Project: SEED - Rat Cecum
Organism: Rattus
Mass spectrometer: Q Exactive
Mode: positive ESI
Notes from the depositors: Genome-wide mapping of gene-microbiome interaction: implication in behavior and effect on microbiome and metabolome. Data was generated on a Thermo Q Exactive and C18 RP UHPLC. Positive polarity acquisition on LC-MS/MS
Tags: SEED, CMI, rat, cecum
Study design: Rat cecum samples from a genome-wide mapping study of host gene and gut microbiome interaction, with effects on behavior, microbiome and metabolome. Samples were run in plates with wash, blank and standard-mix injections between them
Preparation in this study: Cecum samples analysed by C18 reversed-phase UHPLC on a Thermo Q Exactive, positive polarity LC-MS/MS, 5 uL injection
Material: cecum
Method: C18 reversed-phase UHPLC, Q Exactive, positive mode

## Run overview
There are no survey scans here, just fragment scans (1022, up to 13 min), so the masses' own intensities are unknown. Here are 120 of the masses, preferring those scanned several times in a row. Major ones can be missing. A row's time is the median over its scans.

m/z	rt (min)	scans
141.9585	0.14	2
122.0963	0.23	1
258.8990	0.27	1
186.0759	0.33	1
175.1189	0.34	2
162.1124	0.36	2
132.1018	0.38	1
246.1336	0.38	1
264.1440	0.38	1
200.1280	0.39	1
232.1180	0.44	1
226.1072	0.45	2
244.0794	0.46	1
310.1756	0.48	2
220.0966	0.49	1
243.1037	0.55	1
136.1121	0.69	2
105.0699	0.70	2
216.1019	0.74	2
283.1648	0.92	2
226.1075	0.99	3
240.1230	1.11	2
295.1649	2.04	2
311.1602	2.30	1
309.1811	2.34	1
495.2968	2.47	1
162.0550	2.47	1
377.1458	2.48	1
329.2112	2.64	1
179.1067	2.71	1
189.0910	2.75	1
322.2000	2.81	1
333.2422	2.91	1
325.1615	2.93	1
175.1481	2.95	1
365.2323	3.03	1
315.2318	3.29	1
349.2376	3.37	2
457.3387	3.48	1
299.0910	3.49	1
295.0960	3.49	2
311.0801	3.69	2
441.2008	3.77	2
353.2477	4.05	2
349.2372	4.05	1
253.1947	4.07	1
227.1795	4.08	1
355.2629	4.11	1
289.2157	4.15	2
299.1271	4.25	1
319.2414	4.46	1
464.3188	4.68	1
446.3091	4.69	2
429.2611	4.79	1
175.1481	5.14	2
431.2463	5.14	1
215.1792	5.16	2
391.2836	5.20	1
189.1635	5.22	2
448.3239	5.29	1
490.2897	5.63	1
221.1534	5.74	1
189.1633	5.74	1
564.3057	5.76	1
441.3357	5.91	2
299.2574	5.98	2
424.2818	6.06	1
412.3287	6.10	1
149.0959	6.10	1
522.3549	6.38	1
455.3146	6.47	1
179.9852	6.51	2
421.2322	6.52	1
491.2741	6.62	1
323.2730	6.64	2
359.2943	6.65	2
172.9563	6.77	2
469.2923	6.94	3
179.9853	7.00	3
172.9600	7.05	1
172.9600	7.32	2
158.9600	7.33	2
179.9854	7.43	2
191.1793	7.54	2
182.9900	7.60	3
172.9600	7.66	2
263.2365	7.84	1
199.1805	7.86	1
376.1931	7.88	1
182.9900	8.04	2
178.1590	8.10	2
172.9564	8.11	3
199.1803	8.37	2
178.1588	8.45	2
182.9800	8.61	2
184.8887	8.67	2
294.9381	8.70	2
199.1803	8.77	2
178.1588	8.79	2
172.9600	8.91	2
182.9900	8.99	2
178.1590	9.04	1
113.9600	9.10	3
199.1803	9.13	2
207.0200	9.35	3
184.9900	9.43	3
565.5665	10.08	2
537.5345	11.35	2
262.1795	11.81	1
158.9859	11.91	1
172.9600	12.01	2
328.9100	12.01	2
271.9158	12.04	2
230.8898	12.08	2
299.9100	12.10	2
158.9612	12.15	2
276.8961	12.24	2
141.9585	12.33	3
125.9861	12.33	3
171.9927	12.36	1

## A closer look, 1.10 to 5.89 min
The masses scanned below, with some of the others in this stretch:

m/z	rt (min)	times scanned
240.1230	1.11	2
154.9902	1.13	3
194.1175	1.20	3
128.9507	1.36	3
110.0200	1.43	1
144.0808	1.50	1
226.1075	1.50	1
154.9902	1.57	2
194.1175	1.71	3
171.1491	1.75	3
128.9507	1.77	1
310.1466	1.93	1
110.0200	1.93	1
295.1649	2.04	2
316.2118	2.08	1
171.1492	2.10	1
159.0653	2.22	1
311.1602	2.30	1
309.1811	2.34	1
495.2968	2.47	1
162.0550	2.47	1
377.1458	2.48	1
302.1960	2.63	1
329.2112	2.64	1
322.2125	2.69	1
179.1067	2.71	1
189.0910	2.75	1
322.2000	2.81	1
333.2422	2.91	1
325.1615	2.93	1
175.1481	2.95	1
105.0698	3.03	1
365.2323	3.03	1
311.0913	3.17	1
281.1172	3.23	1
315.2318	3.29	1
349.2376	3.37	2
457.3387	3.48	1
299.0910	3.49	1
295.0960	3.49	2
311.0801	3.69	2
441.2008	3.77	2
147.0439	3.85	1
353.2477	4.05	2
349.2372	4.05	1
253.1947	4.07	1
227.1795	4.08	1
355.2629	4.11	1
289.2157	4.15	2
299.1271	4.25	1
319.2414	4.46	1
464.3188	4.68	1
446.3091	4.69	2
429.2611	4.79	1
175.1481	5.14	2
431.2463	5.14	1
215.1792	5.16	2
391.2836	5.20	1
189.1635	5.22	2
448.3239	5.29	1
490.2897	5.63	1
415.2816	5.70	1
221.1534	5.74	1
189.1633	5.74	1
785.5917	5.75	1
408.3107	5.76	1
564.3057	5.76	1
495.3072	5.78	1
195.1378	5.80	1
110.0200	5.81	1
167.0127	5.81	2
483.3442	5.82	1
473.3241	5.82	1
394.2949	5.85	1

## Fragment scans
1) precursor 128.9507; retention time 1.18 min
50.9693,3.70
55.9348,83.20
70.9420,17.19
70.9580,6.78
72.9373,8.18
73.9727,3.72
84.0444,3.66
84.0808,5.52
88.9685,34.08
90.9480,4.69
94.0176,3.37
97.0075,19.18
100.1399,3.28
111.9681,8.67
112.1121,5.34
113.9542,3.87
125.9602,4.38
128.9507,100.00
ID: Likely inorganic or metal-containing ion. Estimated probability 0.80.

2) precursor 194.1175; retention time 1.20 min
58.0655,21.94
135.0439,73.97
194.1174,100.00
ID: Assigned product ions: 135.0439 C8H7O2+, 58.0655 C3H8N+. [M]+ of C11H16NO2; best candidate, uncertain: (4-carboxyphenyl)methyl-trimethylazanium, C[N+](C)(C)Cc1ccc(C(=O)O)cc1. Estimated probability 0.58.
Possible structures for C11H16NO2 [M]+ (probability): (4-carboxyphenyl)methyl-trimethylazanium, C[N+](C)(C)Cc1ccc(C(=O)O)cc1 0.58; (3-carboxyphenyl)methyl-trimethylazanium, C[N+](C)(C)Cc1cccc(C(=O)O)c1 0.06; other 0.36

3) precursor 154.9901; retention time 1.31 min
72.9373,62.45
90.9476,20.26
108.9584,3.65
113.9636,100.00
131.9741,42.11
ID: Likely inorganic or metal-containing ion. Estimated probability 0.80.

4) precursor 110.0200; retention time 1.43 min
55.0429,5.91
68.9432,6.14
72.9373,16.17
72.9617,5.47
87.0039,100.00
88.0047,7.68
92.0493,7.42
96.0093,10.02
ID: Likely inorganic or metal-containing ion. This scan alone may not settle the call. Estimated probability 0.90.

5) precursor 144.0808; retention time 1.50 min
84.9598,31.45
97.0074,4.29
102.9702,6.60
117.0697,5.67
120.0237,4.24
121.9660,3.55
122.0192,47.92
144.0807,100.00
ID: Likely inorganic or metal-containing ion. This scan alone may not settle the call. Estimated probability 0.77.

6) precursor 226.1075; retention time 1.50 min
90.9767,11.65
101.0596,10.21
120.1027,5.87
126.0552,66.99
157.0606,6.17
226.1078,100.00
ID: Peaks explained: 126.0552 C6H8NO2+, 101.0596 C5H9O2+. C11H16NO4+; most likely C11H15NO4 as [M+H]+. No structure assigned. Estimated probability 0.76.
Possible structures for C11H15NO4 [M+H]+ (probability): Cc1c(O)c(=O)ccn1C1CCC(CO)O1 0.22; other 0.78

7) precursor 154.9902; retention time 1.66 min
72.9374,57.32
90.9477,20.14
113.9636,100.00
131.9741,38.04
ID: Likely inorganic or metal-containing ion. Estimated probability 0.80.

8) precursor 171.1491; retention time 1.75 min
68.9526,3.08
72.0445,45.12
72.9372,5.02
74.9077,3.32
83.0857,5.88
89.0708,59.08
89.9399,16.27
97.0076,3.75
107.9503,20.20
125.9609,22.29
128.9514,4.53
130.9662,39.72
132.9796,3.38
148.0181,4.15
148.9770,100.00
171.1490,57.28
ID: Fragments: 89.0708 C3H9N2O+, 72.0445 C3H6NO+. Best ion formula, uncertain: C9H19N2O+. Some main peaks are unassigned, so the spectrum may be mixed.

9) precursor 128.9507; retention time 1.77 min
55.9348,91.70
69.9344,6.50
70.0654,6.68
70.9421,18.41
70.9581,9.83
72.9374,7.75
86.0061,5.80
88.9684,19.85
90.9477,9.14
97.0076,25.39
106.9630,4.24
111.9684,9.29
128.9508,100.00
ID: Likely inorganic or metal-containing ion. Estimated probability 0.80.

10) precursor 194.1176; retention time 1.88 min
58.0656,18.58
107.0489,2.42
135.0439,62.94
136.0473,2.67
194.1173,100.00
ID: [M]+ of C11H16NO2; best candidate, uncertain: (4-carboxyphenyl)methyl-trimethylazanium, C[N+](C)(C)Cc1ccc(C(=O)O)cc1. Estimated probability 0.58.
Possible structures for C11H16NO2 [M]+ (probability): (4-carboxyphenyl)methyl-trimethylazanium, C[N+](C)(C)Cc1ccc(C(=O)O)cc1 0.58; (3-carboxyphenyl)methyl-trimethylazanium, C[N+](C)(C)Cc1cccc(C(=O)O)c1 0.06; other 0.36

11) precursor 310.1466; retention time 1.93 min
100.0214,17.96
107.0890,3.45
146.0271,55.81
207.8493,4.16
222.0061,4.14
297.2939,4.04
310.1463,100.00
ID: Assigned product ions: 146.0271 C5H8NO2S+, 100.0214 C4H6NS+. Best ion formula, uncertain: C16H24NO3S+. Estimated probability 0.50.
Possible structures for C16H23NO3S [M+H]+ (probability): CCC(C)(C)c1ccc(OCC2NC(C(=O)O)CS2)cc1 0.16; other 0.84

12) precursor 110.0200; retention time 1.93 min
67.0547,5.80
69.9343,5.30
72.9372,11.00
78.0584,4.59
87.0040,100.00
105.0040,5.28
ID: Likely inorganic or metal-containing ion. This scan alone may not settle the call. Estimated probability 0.90.

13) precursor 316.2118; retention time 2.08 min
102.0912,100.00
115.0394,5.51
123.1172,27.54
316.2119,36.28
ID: Fragments: 123.1172 C9H15+, 115.0394 C5H7O3+, 102.0912 C5H12NO+. C16H30NO5+; most likely C16H29NO5 as [M+H]+. No structure assigned. Estimated probability 0.90.
Possible structures for C16H29NO5 [M+H]+ (probability): COC(=O)CCC(=O)OCCN1C(C)(C)CC(O)CC1(C)C 0.11; CC1(C)CC(OC(=O)CCCC(=O)O)CC(C)(C)N1CCO (in silico) 0.03; COC(=O)CCC(=O)OC1CC(C)(C)N(CCO)C(C)(C)C1 (in silico) 0.03; other 0.83

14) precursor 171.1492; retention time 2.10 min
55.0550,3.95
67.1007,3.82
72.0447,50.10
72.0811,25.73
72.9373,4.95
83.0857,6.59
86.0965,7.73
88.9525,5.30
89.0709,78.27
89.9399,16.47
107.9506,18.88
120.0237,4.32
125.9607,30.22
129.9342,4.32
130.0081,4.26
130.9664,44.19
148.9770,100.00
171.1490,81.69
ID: Peaks explained: 89.0709 C3H9N2O+, 86.0965 C5H12N+, 72.0811 C4H10N+, 72.0447 C3H6NO+. Best ion formula, uncertain: C9H19N2O+.

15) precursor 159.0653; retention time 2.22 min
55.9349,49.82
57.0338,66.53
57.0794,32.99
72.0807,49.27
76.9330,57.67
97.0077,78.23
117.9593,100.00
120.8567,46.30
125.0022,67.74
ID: Best ion formula, uncertain: C7H11O4+. This scan alone may not settle the call.

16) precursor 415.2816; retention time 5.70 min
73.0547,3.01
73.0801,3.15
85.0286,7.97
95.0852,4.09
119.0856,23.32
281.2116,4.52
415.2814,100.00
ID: Fragment formulas: 281.2116 C17H29O3+, 119.0856 C9H11+, 85.0286 C4H5O2+. Best ion formula, uncertain: C24H40NaO4+. Estimated probability 0.72.

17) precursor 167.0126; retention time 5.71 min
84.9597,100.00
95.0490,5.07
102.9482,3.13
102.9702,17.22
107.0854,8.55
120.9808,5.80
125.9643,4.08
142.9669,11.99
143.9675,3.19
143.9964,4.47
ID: Likely inorganic or metal-containing ion. Estimated probability 0.80.

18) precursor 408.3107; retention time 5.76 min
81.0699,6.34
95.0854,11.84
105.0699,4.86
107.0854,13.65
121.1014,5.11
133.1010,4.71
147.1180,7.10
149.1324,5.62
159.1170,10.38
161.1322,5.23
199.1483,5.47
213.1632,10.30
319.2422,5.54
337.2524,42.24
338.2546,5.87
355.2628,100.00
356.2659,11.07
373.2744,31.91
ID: [M+NH4]+ of C24H38O4; a weak lead is 7alpha-hydroxy-3-oxo-5beta-cholan-24-oate, CC(CCC(=O)O)C1CCC2C3C(O)CC4CC(=O)CCC4(C)C3CCC12C or something close to it. Estimated probability 0.67. Likely class: Steroids and steroid derivatives.

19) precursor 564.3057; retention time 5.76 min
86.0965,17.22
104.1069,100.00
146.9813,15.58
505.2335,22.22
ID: A weak lead: LPC 20:5, C28H48NO7P, [M+Na]+. Estimated probability 0.50.

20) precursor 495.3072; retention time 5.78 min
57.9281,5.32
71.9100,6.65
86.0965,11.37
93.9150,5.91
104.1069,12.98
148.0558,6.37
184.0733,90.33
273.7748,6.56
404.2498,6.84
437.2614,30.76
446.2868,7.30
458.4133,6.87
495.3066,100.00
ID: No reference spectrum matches. No confident formula. Small ions: 104.1069 C5H14NO+, 86.0965 C5H12N+.

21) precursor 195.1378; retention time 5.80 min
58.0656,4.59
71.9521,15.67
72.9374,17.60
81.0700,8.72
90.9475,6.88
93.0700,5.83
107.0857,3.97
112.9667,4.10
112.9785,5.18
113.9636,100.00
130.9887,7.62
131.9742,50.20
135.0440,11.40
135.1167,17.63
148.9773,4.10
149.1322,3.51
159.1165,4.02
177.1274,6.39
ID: Assigned ions: 177.1274 C12H17O+, 135.1167 C10H15+, 93.0700 C7H9+, 81.0700 C6H9+. C12H19O2+; most likely C12H18O2 as [M+H]+. No structure assigned. Some main peaks are unassigned, so the spectrum may be mixed.

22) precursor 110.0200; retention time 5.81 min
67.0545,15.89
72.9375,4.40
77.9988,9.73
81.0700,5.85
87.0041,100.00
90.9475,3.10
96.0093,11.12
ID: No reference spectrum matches. No confident formula.

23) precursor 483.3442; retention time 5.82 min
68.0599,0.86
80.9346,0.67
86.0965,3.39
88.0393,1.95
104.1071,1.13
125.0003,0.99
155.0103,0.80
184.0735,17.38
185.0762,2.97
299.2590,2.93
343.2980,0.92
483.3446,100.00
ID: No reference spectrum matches. No confident formula. Small ions: 104.1071 C5H14NO+, 88.0393 C3H6NO2+, 86.0965 C5H12N+.

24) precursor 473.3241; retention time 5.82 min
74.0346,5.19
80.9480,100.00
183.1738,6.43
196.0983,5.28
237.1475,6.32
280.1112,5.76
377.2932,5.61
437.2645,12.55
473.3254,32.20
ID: Best ion formula, uncertain: C29H45O5+. This scan alone may not settle the call. Some main peaks are unassigned, so the spectrum may be mixed.

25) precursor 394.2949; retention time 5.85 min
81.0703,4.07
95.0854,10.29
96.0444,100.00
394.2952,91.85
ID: Best ion formula, uncertain: C23H40NO4+. This ion alone may not settle the call. Estimated probability 0.77.

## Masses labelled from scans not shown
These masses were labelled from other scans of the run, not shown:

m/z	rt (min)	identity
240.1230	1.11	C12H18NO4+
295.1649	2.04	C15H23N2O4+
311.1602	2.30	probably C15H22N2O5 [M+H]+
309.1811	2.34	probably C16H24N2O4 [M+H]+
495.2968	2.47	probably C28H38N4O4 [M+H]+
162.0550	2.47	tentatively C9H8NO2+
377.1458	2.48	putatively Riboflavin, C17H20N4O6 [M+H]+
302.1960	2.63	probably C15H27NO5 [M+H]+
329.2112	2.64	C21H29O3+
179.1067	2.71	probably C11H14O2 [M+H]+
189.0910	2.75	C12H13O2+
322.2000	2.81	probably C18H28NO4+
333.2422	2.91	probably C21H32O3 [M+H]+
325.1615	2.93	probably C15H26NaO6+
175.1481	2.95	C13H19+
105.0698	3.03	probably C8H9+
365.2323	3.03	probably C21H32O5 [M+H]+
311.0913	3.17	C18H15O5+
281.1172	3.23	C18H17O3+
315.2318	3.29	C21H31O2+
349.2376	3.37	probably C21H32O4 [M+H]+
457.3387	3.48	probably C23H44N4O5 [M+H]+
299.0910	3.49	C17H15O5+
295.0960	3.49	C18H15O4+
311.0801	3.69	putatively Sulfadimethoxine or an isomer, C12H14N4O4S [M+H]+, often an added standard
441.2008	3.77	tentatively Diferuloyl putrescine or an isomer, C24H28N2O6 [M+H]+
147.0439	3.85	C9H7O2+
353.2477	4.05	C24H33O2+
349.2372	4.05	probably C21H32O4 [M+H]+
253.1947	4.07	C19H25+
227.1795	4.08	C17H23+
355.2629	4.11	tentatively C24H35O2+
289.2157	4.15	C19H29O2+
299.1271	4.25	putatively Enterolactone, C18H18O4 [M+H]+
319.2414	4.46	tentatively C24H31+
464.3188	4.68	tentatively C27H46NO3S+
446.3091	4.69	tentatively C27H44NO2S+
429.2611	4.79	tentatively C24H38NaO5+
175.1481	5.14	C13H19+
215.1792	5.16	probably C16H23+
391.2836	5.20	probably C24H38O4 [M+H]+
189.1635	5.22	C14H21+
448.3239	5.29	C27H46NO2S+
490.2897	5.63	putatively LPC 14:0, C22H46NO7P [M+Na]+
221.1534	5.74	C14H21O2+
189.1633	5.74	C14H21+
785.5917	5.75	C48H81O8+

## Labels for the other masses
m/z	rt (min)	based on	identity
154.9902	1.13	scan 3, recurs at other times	probably an inorganic or metal-containing ion (perhaps background, or a peak's tail)
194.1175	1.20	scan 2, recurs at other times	tentatively (4-carboxyphenyl)methyl-trimethylazanium, C11H16NO2 [M]+, usually a lab contaminant (perhaps background, or a peak's tail)
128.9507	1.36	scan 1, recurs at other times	probably an inorganic or metal-containing ion (perhaps background, or a peak's tail)
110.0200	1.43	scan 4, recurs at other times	probably an inorganic or metal-containing ion (perhaps background, or a peak's tail)
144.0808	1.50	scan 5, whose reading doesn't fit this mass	not assigned
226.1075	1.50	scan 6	probably C11H15NO4 [M+H]+
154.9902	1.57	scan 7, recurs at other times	probably an inorganic or metal-containing ion (perhaps background, or a peak's tail)
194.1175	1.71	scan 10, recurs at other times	tentatively (4-carboxyphenyl)methyl-trimethylazanium, C11H16NO2 [M]+, usually a lab contaminant (perhaps background, or a peak's tail)
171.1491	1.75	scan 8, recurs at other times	tentatively C9H19N2O+ (the spectrum may be mixed) (perhaps background, or a peak's tail)
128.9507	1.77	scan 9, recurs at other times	probably an inorganic or metal-containing ion (perhaps background, or a peak's tail)
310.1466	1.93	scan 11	tentatively C16H24NO3S+
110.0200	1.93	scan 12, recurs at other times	probably an inorganic or metal-containing ion (perhaps background, or a peak's tail)
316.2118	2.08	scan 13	probably C16H29NO5 [M+H]+
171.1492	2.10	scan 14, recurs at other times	tentatively C9H19N2O+ (perhaps background, or a peak's tail)
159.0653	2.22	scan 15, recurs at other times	tentatively C7H11O4+ (perhaps background, or a peak's tail)
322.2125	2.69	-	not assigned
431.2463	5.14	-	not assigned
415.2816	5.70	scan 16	tentatively C24H40NaO4+
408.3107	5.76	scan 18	tentatively 7alpha-hydroxy-3-oxo-5beta-cholan-24-oate or an isomer, C24H38O4 [M+NH4]+
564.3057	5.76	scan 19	tentatively LPC 20:5, C28H48NO7P [M+Na]+
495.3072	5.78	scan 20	not assigned
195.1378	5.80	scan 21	probably C12H18O2 [M+H]+ (the spectrum may be mixed)
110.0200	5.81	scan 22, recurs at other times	not assigned (perhaps background, or a peak's tail)
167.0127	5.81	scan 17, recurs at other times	probably an inorganic or metal-containing ion (perhaps background, or a peak's tail)
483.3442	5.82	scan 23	not assigned
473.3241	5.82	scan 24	tentatively C29H45O5+ (the spectrum may be mixed)
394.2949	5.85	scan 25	tentatively C23H40NO4+